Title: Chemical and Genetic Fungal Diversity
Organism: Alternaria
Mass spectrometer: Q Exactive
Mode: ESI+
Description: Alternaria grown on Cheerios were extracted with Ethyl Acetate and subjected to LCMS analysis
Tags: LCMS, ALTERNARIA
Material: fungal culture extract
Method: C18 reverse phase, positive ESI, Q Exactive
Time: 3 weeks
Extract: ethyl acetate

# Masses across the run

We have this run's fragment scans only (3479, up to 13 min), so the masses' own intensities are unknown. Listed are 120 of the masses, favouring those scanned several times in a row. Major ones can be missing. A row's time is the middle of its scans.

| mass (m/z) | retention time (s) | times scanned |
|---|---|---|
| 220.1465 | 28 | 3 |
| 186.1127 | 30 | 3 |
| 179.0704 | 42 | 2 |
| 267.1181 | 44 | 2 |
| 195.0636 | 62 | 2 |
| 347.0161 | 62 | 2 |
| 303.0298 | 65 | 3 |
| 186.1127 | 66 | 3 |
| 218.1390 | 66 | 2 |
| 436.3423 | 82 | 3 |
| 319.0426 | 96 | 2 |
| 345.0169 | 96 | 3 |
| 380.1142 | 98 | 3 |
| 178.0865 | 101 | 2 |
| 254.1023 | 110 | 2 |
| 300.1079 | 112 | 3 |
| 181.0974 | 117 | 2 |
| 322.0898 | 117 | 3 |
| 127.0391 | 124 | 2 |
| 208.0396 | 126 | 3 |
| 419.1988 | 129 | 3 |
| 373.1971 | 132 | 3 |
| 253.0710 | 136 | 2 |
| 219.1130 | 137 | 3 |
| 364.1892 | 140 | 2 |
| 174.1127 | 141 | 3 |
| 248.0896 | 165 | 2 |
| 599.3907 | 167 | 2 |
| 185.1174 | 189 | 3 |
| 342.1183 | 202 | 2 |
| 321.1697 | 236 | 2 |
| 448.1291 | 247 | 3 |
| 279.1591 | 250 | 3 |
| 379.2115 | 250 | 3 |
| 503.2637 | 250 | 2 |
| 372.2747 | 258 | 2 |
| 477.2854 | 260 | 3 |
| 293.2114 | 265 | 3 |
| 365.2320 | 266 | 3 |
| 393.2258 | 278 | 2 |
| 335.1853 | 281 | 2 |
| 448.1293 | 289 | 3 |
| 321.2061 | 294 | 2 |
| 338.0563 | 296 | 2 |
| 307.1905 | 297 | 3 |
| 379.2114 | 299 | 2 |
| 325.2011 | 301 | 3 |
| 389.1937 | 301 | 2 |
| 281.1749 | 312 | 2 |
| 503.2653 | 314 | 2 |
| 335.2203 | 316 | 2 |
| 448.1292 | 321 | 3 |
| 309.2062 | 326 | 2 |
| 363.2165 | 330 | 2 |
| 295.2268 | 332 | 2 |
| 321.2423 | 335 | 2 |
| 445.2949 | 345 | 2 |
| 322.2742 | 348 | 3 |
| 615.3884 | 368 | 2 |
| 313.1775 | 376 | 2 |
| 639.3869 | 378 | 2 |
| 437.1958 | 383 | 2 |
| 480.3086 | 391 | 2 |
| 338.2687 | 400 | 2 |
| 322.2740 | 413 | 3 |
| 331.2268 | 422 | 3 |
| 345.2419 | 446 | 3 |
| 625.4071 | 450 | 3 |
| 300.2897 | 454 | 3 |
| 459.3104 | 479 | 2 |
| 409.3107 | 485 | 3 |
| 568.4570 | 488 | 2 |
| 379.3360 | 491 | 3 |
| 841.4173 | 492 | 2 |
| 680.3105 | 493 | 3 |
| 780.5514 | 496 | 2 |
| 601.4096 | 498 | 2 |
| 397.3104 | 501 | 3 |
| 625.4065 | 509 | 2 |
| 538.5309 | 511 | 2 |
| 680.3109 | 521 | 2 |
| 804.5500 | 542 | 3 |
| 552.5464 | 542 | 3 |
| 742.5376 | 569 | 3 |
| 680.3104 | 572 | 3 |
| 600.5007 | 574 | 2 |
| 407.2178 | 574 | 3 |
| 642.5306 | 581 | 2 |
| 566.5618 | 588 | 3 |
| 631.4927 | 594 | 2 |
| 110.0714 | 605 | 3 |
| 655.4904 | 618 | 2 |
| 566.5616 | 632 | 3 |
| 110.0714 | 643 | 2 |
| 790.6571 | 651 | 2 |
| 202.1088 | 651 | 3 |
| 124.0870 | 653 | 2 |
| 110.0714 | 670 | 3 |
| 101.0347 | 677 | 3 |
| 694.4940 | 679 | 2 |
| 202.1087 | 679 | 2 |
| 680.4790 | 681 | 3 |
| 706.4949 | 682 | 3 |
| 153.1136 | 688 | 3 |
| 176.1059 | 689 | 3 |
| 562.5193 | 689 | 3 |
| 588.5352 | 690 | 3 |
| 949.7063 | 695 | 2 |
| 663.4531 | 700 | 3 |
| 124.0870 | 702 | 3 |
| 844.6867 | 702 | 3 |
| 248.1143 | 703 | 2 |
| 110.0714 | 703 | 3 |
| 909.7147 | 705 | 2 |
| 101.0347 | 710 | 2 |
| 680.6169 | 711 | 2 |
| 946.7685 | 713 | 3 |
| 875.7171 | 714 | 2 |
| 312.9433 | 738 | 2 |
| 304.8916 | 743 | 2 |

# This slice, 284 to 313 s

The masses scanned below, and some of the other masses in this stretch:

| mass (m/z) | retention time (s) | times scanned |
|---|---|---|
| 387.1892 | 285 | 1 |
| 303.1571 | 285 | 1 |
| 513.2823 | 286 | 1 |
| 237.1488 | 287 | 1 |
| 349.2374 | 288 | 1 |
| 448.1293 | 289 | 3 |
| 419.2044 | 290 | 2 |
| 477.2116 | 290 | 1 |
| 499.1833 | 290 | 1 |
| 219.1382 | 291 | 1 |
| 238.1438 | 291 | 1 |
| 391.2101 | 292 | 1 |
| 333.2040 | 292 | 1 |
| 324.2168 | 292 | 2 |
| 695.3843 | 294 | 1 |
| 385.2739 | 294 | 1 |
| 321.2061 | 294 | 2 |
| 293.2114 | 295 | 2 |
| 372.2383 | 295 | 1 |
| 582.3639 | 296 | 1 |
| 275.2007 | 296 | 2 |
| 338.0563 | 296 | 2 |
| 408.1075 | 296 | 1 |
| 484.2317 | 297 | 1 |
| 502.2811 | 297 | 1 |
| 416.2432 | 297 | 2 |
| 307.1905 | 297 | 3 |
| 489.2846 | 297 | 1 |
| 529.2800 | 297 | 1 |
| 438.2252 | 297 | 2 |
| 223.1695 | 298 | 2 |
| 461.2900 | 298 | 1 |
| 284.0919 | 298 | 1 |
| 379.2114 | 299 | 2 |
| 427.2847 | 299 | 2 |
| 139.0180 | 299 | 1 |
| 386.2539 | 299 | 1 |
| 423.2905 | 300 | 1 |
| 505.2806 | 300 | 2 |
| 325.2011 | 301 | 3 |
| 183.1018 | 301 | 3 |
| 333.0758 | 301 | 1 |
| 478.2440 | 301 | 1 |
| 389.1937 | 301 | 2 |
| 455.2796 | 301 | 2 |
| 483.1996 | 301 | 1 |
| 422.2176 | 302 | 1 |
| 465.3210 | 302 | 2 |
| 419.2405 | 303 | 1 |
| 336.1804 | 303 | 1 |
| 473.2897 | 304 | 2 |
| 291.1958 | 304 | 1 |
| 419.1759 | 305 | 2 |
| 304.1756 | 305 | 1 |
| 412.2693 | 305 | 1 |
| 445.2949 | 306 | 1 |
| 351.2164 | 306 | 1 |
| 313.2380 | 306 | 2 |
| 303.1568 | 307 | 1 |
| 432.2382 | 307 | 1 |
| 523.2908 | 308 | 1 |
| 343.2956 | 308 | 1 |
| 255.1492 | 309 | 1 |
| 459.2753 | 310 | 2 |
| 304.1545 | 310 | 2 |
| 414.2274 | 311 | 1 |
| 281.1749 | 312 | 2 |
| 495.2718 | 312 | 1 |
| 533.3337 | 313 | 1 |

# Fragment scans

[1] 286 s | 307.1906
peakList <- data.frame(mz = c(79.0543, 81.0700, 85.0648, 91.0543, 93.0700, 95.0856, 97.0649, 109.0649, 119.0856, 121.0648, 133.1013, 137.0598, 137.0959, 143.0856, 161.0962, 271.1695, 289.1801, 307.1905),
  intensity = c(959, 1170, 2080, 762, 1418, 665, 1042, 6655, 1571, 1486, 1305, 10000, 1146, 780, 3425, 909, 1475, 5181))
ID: The ion is C18H27O4+.
Peak formulas, by exact mass:
307.1905: precursor
289.1801: C18H25O3+
271.1695: C18H23O2+
161.0962: C11H13O+
143.0856: C11H11+
137.0959: C9H13O+
137.0598: C8H9O2+
133.1013: C10H13+
121.0648: C8H9O+
119.0856: C9H11+
109.0649: C7H9O+
97.0649: C6H9O+
95.0856: C7H11+
93.0700: C7H9+
91.0543: C7H7+
85.0648: C5H9O+
81.0700: C6H9+
79.0543: C6H7+

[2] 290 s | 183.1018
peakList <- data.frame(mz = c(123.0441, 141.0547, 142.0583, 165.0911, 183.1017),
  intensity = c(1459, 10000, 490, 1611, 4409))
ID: The ion is C10H15O3+.
Peak formulas, by exact mass:
183.1017: precursor
165.0911: C10H13O2+
141.0547: C7H9O3+
123.0441: C7H7O2+

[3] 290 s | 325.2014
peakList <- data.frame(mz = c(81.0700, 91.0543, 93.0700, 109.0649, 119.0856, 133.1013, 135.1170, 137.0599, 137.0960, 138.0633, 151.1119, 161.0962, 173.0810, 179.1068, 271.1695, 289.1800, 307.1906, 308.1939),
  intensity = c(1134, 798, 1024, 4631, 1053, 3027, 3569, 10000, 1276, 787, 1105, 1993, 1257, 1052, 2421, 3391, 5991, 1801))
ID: The ion is C18H29O5+.
Peak formulas, by exact mass:
307.1906: C18H27O4+
289.1800: C18H25O3+
271.1695: C18H23O2+
179.1068: C11H15O2+
173.0810: C8H13O4+
161.0962: C11H13O+
151.1119: C10H15O+
137.0960: C9H13O+
137.0599: C8H9O2+
135.1170: C10H15+
133.1013: C10H13+
119.0856: C9H11+
109.0649: C7H9O+
93.0700: C7H9+
91.0543: C7H7+
81.0700: C6H9+

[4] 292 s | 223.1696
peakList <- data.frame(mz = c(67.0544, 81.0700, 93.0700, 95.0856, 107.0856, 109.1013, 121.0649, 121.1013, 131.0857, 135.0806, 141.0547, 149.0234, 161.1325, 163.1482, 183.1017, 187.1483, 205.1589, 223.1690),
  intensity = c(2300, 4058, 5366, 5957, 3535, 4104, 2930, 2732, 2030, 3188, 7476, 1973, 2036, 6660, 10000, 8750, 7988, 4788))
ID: The ion is C14H23O2+.
Peak formulas, by exact mass:
223.1690: precursor
205.1589: C14H21O+
187.1483: C14H19+
163.1482: C12H19+
161.1325: C12H17+
135.0806: C9H11O+
121.0649: C8H9O+
109.1013: C8H13+
107.0856: C8H11+
95.0856: C7H11+
93.0700: C7H9+
81.0700: C6H9+
67.0544: C5H7+

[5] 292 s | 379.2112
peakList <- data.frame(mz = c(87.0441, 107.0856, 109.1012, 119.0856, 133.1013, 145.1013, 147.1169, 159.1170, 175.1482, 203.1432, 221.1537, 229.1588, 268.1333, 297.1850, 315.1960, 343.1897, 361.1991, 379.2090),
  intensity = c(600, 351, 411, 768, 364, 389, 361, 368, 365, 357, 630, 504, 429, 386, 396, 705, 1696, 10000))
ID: Losses from the precursor: 2 H2O to 343.1897, CH2O2 + H2O to 315.1960. Low-mass fragments fit 159.1170 C12H15+, 147.1169 C11H15+, 145.1013 C11H13+, 133.1013 C10H13+, 119.0856 C9H11+, 109.1012 C8H13+, 107.0856 C8H11+, 87.0441 C4H7O2+. Formula: undetermined. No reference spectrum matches.

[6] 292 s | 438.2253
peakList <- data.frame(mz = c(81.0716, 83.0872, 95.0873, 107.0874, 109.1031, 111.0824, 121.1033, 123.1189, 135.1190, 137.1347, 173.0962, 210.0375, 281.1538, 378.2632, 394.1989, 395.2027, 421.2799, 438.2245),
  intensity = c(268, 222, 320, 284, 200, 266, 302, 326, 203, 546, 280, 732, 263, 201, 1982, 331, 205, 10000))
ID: The ion is C24H33NNaO5+. This scan alone may not settle the call.

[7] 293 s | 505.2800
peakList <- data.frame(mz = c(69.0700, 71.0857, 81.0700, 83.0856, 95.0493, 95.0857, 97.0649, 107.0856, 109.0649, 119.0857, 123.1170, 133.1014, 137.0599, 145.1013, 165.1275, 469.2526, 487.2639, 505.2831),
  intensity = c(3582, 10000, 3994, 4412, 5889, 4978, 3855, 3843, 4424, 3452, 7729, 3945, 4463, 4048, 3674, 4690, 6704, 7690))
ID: Low-mass fragments fit 165.1275 C11H17O+, 145.1013 C11H13+, 137.0599 C8H9O2+, 133.1014 C10H13+, 123.1170 C9H15+, 119.0857 C9H11+, 109.0649 C7H9O+, 107.0856 C8H11+, 97.0649 C6H9O+, 95.0857 C7H11+, 95.0493 C6H7O+, 83.0856 C6H11+, 81.0700 C6H9+, 71.0857 C5H11+, 69.0700 C5H9+. Formula: undetermined. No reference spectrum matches.

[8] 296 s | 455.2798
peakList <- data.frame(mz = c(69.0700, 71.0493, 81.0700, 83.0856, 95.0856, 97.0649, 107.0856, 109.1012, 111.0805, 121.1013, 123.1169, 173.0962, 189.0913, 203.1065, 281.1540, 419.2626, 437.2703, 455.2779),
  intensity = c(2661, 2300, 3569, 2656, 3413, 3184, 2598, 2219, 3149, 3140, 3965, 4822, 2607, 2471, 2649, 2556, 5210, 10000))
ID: The ion is C28H39O5+.
Peak formulas, by exact mass:
455.2779: precursor
437.2703: C28H37O4+
281.1540: C19H21O2+
203.1065: C13H15O2+
189.0913: C12H13O2+
173.0962: C12H13O+
123.1169: C9H15+
111.0805: C7H11O+
109.1012: C8H13+
107.0856: C8H11+
97.0649: C6H9O+
95.0856: C7H11+
83.0856: C6H11+
81.0700: C6H9+
71.0493: C4H7O+
69.0700: C5H9+

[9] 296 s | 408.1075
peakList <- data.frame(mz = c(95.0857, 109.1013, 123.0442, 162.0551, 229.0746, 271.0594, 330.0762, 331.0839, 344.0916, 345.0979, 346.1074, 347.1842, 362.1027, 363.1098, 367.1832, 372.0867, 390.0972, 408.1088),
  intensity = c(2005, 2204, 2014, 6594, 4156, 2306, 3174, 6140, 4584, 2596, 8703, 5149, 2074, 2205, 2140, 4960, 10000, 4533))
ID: Ion C22H18NO7+, likely [M+H]+ of C22H17NO7; structure open.
Peak formulas, by exact mass:
408.1088: precursor
390.0972: C22H16NO6+
372.0867: C22H14NO5+
363.1098: C21H17NO5+•
362.1027: C21H16NO5+
346.1074: C21H16NO4+
344.0916: C21H14NO4+
331.0839: C20H13NO4+•
330.0762: C20H12NO4+
271.0594: C15H11O5+
162.0551: C9H8NO2+
123.0442: C7H7O2+

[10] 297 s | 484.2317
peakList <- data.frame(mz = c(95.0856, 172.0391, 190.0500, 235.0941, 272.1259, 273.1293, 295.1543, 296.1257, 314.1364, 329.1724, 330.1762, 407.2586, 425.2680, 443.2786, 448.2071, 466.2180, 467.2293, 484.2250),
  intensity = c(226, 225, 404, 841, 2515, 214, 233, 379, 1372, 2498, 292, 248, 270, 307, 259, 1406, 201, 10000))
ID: Low-mass fragments fit 95.0856 C7H11+. Formula: undetermined. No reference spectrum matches.

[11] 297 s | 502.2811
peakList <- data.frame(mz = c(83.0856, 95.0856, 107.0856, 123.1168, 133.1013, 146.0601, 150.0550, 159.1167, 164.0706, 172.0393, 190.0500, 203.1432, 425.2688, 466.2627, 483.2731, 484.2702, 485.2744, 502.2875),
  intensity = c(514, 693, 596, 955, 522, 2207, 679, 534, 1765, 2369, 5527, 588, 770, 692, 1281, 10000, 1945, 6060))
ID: Losses from the precursor: H2O to 484.2702. Candidate ion formulas, none certain: C28H40NO7+, score 0.64. If C28H40NO7+: peaks explained: 484.2702 C28H38NO6+, 425.2688 C27H37O4+, 203.1432 C14H19O+, 190.0500 C10H8NO3+, 172.0393 C10H6NO2+, 164.0706 C9H10NO2+, 159.1167 C12H15+, 150.0550 C8H8NO2+, 146.0601 C9H8NO+, 133.1013 C10H13+, 123.1168 C9H15+, 107.0856 C8H11+, 95.0856 C7H11+, 83.0856 C6H11+. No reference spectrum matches.

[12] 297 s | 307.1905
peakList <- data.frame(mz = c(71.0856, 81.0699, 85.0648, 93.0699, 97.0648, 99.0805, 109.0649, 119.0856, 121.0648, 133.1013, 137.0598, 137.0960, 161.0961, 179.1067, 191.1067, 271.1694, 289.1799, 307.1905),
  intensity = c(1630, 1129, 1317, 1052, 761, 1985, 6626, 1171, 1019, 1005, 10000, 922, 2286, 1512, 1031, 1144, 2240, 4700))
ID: The ion is C18H27O4+.
Peak formulas, by exact mass:
307.1905: precursor
289.1799: C18H25O3+
271.1694: C18H23O2+
191.1067: C12H15O2+
179.1067: C11H15O2+
161.0961: C11H13O+
137.0960: C9H13O+
137.0598: C8H9O2+
133.1013: C10H13+
121.0648: C8H9O+
119.0856: C9H11+
109.0649: C7H9O+
99.0805: C6H11O+
97.0648: C6H9O+
93.0699: C7H9+
85.0648: C5H9O+
81.0699: C6H9+
71.0856: C5H11+

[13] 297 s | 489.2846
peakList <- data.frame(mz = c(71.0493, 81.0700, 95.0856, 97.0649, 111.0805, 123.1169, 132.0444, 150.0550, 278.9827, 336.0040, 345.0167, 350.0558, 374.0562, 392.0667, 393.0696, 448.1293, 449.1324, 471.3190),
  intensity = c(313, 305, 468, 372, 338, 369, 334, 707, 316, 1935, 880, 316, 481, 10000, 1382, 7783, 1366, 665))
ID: The ion is C28H41O7+. This scan alone may not settle the call. Some main peaks are unassigned, so the spectrum may be mixed.

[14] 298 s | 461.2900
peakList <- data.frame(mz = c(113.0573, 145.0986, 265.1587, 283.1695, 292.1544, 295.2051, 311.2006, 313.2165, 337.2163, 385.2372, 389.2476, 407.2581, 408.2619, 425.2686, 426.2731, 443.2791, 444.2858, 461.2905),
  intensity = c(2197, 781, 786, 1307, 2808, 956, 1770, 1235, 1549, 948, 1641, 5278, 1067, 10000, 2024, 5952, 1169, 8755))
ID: Ion C27H41O6+, likely [M+H]+ of C27H40O6; structure open. Class: Steroids and steroid derivatives.
Peak formulas, by exact mass:
461.2905: precursor
443.2791: C27H39O5+
425.2686: C27H37O4+
407.2581: C27H35O3+
389.2476: C27H33O2+
385.2372: C24H33O4+
313.2165: C21H29O2+
311.2006: C21H27O2+
295.2051: C21H27O+
283.1695: C19H23O2+

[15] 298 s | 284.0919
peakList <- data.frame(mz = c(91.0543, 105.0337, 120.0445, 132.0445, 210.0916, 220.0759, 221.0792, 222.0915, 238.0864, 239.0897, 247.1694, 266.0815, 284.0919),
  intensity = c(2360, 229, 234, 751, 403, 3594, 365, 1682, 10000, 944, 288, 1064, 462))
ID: Ion C16H14NO4+, likely [M+H]+ of C16H13NO4; structure open.
Peak formulas, by exact mass:
284.0919: precursor
266.0815: C16H12NO3+
238.0864: C15H12NO2+
222.0915: C15H12NO+
220.0759: C15H10NO+
210.0916: C14H12NO+
132.0445: C8H6NO+
91.0543: C7H7+

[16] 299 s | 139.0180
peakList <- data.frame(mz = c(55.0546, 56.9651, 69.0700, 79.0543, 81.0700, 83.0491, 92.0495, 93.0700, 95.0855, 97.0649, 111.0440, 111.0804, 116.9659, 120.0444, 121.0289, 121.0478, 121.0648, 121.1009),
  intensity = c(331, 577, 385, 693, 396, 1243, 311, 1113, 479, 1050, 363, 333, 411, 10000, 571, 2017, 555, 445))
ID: Likely calcium adduct ion: CaC4H7N2O+. This scan alone may not settle the call.

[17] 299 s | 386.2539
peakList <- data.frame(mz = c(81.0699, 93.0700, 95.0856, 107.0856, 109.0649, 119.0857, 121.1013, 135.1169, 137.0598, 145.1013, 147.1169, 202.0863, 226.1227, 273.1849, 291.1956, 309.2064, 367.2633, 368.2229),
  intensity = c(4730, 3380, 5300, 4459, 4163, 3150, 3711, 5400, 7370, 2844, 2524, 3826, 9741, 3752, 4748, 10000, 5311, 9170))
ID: The ion is C20H36NO6+.
Peak formulas, by exact mass:
309.2064: C18H29O4+
291.1956: C18H27O3+
273.1849: C18H25O2+
202.0863: C12H12NO2+
147.1169: C11H15+
145.1013: C11H13+
137.0598: C8H9O2+
135.1169: C10H15+
119.0857: C9H11+
109.0649: C7H9O+
107.0856: C8H11+
95.0856: C7H11+
93.0700: C7H9+
81.0699: C6H9+

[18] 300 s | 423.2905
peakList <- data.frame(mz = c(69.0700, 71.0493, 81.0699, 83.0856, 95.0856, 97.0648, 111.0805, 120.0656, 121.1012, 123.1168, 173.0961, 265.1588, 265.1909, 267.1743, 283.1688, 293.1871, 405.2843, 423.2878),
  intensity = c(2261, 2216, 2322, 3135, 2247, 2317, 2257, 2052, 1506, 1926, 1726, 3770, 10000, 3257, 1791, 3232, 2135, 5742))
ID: Ion formula probably C28H39O3+. This scan alone may not settle the call.
Peak formulas, by exact mass:
423.2878: precursor
283.1688: C19H23O2+
267.1743: C19H23O+
265.1588: C19H21O+
173.0961: C12H13O+
123.1168: C9H15+
111.0805: C7H11O+
97.0648: C6H9O+
95.0856: C7H11+
83.0856: C6H11+
81.0699: C6H9+
71.0493: C4H7O+
69.0700: C5H9+

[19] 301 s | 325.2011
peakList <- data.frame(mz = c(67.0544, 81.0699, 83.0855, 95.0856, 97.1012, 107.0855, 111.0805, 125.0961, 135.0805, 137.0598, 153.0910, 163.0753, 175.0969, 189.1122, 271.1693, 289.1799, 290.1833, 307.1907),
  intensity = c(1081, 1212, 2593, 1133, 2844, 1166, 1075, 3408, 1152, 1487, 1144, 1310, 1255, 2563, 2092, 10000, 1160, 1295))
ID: Ion C18H29O5+, likely [M+H]+ of C18H28O5; structure open.
Peak formulas, by exact mass:
307.1907: C18H27O4+
289.1799: C18H25O3+
271.1693: C18H23O2+
189.1122: C9H17O4+
175.0969: C8H15O4+
163.0753: C10H11O2+
153.0910: C9H13O2+
137.0598: C8H9O2+
135.0805: C9H11O+
125.0961: C8H13O+
111.0805: C7H11O+
107.0855: C8H11+
97.1012: C7H13+
95.0856: C7H11+
83.0855: C6H11+
81.0699: C6H9+
67.0544: C5H7+

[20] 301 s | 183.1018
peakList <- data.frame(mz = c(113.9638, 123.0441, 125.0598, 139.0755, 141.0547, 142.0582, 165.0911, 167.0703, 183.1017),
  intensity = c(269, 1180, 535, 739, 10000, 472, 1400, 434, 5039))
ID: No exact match. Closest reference: 2-Methyl-5-(prop-1-en-2-yl)cyclohex-3-enone, C=C(C)C1C=CC(C)C(=O)C1 ([M+H]+ 151.1117), shifted by +31.9898 (+O2). So [M+H]+ of C10H14O3. Suggests two more oxygens. The link is tentative.
Peak formulas, by exact mass:
183.1017: precursor
165.0911: C10H13O2+
141.0547: C7H9O3+
139.0755: C8H11O2+
125.0598: C7H9O2+
123.0441: C7H7O2+

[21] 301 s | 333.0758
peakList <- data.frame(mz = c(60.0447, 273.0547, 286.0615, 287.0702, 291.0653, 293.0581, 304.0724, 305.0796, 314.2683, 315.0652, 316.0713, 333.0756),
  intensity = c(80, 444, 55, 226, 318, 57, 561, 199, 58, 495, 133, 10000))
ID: Ion formula probably C20H13O5+.
Peak formulas, by exact mass:
333.0756: precursor
315.0652: C20H11O4+
304.0724: C19H12O4+•
291.0653: C18H11O4+
287.0702: C19H11O3+
Structure candidates for C20H12O5 [M+H]+, most likely first:
Truncatone C, O=C1CCC(O)=c2c1c1c3ccc(O)c4c(O)ccc(c-1cc2=O)c34, p=0.17
1,4,9-trihydroxy-1,2-dihydroperylene-3,10-dione, O=c1ccc2c3c(c4ccc(O)c5c(=O)ccc2c45)C(O)CC(O)=c13, p=0.09
O=C1CC2(O)C(=C3C=CC(=O)c4c(O)ccc2c43)c2cccc(O)c21, p=0.04
not listed, p=0.70

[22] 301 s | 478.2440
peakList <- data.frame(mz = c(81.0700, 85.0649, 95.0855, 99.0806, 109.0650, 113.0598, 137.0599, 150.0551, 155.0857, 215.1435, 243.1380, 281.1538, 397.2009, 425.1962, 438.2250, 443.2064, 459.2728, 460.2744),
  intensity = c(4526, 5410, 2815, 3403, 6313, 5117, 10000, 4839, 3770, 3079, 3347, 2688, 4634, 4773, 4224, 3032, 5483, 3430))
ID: Ion formula probably C25H36NO8+.
Peak formulas, by exact mass:
443.2064: C25H31O7+
438.2250: C23H34O8+•
425.1962: C25H29O6+
397.2009: C24H29O5+
281.1538: C19H21O2+
243.1380: C16H19O2+
215.1435: C15H19O+
155.0857: C12H11+
150.0551: C8H8NO2+
137.0599: C8H9O2+
113.0598: C6H9O2+
109.0650: C7H9O+
99.0806: C6H11O+
95.0855: C7H11+
85.0649: C5H9O+
81.0700: C6H9+

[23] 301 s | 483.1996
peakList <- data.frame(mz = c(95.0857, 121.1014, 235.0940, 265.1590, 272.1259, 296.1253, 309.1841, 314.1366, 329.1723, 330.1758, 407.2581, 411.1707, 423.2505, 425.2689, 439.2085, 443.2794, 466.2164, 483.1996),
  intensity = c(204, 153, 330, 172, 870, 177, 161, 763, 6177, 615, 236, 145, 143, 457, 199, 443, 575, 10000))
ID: Ion C25H32NaO8+, likely [M+Na]+ of C25H32O8; structure open.
Peak formulas, by exact mass:
483.1996: precursor
329.1723: C18H26NaO4+
314.1366: C15H22O7+•
272.1259: C13H20O6+•
235.0940: C11H16NaO4+

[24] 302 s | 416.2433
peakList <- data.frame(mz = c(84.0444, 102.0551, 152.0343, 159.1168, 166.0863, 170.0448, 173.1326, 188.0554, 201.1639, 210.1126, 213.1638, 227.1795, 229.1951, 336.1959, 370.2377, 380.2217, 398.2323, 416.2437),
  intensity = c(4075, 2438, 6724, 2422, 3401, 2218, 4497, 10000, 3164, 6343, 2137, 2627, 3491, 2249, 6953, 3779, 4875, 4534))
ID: Ion C24H34NO5+, likely [M+H]+ of C24H33NO5; structure open.
Peak formulas, by exact mass:
416.2437: precursor
398.2323: C24H32NO4+
380.2217: C24H30NO3+
370.2377: C23H32NO3+
336.1959: C22H26NO2+
229.1951: C17H25+
227.1795: C17H23+
213.1638: C16H21+
210.1126: C11H16NO3+
201.1639: C15H21+
188.0554: C7H10NO5+
173.1326: C13H17+
170.0448: C7H8NO4+
166.0863: C9H12NO2+
159.1168: C12H15+
152.0343: C7H6NO3+
102.0551: C4H8NO2+
84.0444: C4H6NO+

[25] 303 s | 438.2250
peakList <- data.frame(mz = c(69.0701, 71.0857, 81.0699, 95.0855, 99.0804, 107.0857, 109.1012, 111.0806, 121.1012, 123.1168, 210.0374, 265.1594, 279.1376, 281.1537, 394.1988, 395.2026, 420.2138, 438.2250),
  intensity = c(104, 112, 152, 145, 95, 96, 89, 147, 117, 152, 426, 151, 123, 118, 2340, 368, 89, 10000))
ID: Elutes with scan 24, and together they fit one molecule, C24H33NO5, as [M+H]+ there and [M+Na]+ here. That would make the ion C24H33NNaO5+.
Peak formulas, by exact mass:
438.2250: precursor
394.1988: C22H29NNaO4+
281.1537: C19H21O2+
279.1376: C19H19O2+
265.1594: C19H21O+
210.0374: C7H9NNaO5+
123.1168: C9H15+
111.0806: C7H11O+
107.0857: C8H11+
99.0804: C6H11O+
95.0855: C7H11+
81.0699: C6H9+
71.0857: C5H11+
69.0701: C5H9+

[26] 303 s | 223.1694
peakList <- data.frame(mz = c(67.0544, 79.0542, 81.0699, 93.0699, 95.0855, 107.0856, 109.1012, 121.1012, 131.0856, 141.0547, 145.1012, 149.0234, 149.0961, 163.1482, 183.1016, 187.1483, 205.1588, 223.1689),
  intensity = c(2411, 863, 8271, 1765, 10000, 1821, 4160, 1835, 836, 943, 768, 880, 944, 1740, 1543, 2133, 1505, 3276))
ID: The ion is C14H23O2+.
Peak formulas, by exact mass:
223.1689: precursor
205.1588: C14H21O+
187.1483: C14H19+
163.1482: C12H19+
149.0961: C10H13O+
145.1012: C11H13+
109.1012: C8H13+
107.0856: C8H11+
95.0855: C7H11+
93.0699: C7H9+
81.0699: C6H9+
79.0542: C6H7+
67.0544: C5H7+

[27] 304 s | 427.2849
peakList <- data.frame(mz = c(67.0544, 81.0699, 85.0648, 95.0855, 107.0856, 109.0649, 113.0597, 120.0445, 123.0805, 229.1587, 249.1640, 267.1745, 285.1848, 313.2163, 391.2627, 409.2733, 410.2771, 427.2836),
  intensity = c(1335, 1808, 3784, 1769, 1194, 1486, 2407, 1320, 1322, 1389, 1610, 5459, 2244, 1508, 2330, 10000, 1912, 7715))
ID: The ion is C27H39O4+. Class: Steroids and steroid derivatives.
Peak formulas, by exact mass:
427.2836: precursor
409.2733: C27H37O3+
391.2627: C27H35O2+
313.2163: C21H29O2+
285.1848: C19H25O2+
267.1745: C19H23O+
249.1640: C19H21+
229.1587: C16H21O+
123.0805: C8H11O+
113.0597: C6H9O2+
109.0649: C7H9O+
107.0856: C8H11+
95.0855: C7H11+
85.0648: C5H9O+
81.0699: C6H9+
67.0544: C5H7+

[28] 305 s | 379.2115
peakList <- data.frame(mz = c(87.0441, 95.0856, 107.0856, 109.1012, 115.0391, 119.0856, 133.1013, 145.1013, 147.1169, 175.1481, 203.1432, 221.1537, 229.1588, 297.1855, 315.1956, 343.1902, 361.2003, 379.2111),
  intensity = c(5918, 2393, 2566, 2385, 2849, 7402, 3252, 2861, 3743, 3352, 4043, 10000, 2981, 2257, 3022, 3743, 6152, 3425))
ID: The ion is C21H31O6+.
Peak formulas, by exact mass:
379.2111: precursor
361.2003: C21H29O5+
343.1902: C21H27O4+
315.1956: C20H27O3+
297.1855: C20H25O2+
229.1588: C16H21O+
221.1537: C14H21O2+
203.1432: C14H19O+
175.1481: C13H19+
147.1169: C11H15+
145.1013: C11H13+
133.1013: C10H13+
119.0856: C9H11+
115.0391: C5H7O3+
109.1012: C8H13+
107.0856: C8H11+
95.0856: C7H11+
87.0441: C4H7O2+
Structure candidates for C21H30O6 [M+H]+, most likely first:
Tricycloalterfurene F, CC(=CC1CC2(C)OC3=C(CC2O1)C(=O)C(O)CC3)CCCC(C)C(=O)O, p=0.07
Tricycloalterfurene E, CC(=CC1CC2(C)OC3=C(CC2O1)C(=O)CCC3O)CCCC(C)C(=O)O, p=0.03
not listed, p=0.90

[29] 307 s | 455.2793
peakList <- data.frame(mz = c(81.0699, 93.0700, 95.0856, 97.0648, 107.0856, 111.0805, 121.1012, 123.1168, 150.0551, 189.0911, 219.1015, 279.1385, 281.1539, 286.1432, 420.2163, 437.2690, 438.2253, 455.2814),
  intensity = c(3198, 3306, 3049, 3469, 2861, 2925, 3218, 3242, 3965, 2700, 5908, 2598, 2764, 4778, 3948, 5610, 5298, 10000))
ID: The ion is C28H39O5+.
Peak formulas, by exact mass:
455.2814: precursor
437.2690: C28H37O4+
281.1539: C19H21O2+
279.1385: C19H19O2+
219.1015: C13H15O3+
189.0911: C12H13O2+
123.1168: C9H15+
111.0805: C7H11O+
107.0856: C8H11+
97.0648: C6H9O+
95.0856: C7H11+
93.0700: C7H9+
81.0699: C6H9+

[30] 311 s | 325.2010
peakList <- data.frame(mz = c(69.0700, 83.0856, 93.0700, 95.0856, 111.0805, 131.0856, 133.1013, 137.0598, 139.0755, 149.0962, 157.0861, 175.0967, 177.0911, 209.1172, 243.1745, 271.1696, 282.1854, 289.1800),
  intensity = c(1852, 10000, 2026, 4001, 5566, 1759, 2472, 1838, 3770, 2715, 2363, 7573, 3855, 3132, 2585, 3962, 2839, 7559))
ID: The ion is C18H29O5+.
Peak formulas, by exact mass:
289.1800: C18H25O3+
271.1696: C18H23O2+
243.1745: C17H23O+
209.1172: C12H17O3+
177.0911: C11H13O2+
175.0967: C8H15O4+
157.0861: C8H13O3+
149.0962: C10H13O+
139.0755: C8H11O2+
137.0598: C8H9O2+
133.1013: C10H13+
131.0856: C10H11+
111.0805: C7H11O+
95.0856: C7H11+
93.0700: C7H9+
83.0856: C6H11+
69.0700: C5H9+

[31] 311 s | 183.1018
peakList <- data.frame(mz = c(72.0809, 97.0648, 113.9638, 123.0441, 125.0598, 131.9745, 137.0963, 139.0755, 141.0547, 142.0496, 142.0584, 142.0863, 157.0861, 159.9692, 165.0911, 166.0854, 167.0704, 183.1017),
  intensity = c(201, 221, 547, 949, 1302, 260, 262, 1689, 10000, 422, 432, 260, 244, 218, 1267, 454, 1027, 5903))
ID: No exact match. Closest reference: 2-Methyl-5-(prop-1-en-2-yl)cyclohex-3-enone, C=C(C)C1C=CC(C)C(=O)C1 ([M+H]+ 151.1117), shifted by +31.9898 (+O2). That gives C10H14O3 ([M+H]+). Treat the relationship as a lead only.
Peak formulas, by exact mass:
183.1017: precursor
165.0911: C10H13O2+
141.0547: C7H9O3+
139.0755: C8H11O2+
125.0598: C7H9O2+
123.0441: C7H7O2+

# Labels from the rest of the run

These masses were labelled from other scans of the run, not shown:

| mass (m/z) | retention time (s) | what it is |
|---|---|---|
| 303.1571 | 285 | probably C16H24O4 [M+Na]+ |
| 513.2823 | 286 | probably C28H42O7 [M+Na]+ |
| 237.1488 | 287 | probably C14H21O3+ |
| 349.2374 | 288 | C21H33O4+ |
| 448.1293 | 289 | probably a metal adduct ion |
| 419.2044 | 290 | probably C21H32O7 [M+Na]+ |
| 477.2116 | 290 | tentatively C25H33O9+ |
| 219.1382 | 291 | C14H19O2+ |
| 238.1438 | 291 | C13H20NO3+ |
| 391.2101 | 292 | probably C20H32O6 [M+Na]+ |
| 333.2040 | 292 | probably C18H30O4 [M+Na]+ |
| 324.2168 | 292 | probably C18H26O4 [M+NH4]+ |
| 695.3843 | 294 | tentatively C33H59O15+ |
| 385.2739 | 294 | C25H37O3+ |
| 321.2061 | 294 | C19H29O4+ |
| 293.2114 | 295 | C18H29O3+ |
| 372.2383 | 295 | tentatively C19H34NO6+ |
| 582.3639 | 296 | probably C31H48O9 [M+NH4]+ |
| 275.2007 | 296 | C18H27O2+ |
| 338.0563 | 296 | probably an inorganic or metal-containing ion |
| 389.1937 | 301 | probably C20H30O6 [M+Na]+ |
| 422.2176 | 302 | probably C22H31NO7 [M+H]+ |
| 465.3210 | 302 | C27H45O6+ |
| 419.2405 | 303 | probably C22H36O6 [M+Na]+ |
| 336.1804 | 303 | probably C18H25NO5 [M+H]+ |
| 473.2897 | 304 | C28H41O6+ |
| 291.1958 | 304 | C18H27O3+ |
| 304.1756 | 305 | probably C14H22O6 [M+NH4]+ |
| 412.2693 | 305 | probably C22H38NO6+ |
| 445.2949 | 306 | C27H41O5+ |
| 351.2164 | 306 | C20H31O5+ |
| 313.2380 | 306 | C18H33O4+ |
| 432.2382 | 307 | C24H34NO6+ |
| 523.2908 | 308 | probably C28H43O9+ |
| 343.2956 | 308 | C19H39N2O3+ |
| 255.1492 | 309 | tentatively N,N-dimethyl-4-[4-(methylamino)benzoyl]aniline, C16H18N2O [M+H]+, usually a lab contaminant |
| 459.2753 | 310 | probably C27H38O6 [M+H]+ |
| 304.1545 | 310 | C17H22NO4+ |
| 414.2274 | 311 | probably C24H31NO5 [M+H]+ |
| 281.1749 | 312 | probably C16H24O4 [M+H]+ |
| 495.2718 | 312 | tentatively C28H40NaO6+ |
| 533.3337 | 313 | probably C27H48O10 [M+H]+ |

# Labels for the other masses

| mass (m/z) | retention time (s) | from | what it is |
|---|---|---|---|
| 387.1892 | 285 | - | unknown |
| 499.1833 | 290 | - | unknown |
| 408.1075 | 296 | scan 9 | probably C22H17NO7 [M+H]+ |
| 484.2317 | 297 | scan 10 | unknown |
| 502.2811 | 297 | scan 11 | unknown |
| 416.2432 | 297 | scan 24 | probably C24H33NO5 [M+H]+ |
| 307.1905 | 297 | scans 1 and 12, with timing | probably [M+H-H2O]+ of the molecule that gives 325.2011 (C18H28O5) |
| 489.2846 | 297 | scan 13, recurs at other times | probably C28H41O7+ (the spectrum may be mixed) (perhaps background, or a peak's tail) |
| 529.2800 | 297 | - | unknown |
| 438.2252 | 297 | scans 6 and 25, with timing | probably [M+Na]+ of the molecule that gives 416.2432 (C24H33NO5) |
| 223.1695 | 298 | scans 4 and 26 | C14H23O2+ |
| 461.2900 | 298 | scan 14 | probably C27H40O6 [M+H]+ |
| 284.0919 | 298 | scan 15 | probably C16H13NO4 [M+H]+ |
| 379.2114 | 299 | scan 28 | C21H31O6+ |
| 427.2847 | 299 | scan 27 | C27H39O4+ |
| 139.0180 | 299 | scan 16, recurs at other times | probably a calcium adduct ion (perhaps background, or a peak's tail) |
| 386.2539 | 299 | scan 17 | C20H36NO6+ |
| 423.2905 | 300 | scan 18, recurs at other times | tentatively C28H39O3+ (perhaps background, or a peak's tail) |
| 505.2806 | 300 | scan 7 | unknown |
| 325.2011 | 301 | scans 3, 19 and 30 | probably C18H28O5 [M+H]+ |
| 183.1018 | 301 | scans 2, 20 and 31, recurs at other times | probably C10H14O3 [M+H]+ (perhaps background, or a peak's tail) |
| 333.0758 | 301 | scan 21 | tentatively C20H13O5+ |
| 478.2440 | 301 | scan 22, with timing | probably [M+NH4]+ of the molecule that gives 483.1996 (C25H32O8) |
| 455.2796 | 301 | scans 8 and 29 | C28H39O5+ |
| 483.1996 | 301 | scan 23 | probably C25H32O8 [M+Na]+ |
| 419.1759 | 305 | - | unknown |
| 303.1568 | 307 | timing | probably [M+Na]+ of the molecule that gives 281.1749 (C16H24O4) |

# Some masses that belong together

- At 297 s, 2 masses probably come from one molecule, C24H33NO5: 416.2432 [M+H]+ and 438.2252 [M+Na]+.
- At 301 s, 2 masses probably come from one molecule, C18H28O5: 325.2011 [M+H]+ and 307.1905 [M+H-H2O]+.
- At 301 s, 2 masses probably come from one molecule, C25H32O8: 483.1996 [M+Na]+ and 478.2440 [M+NH4]+.
- At 312 s, 2 masses probably come from one molecule, C16H24O4: 281.1749 [M+H]+ and 303.1568 [M+Na]+.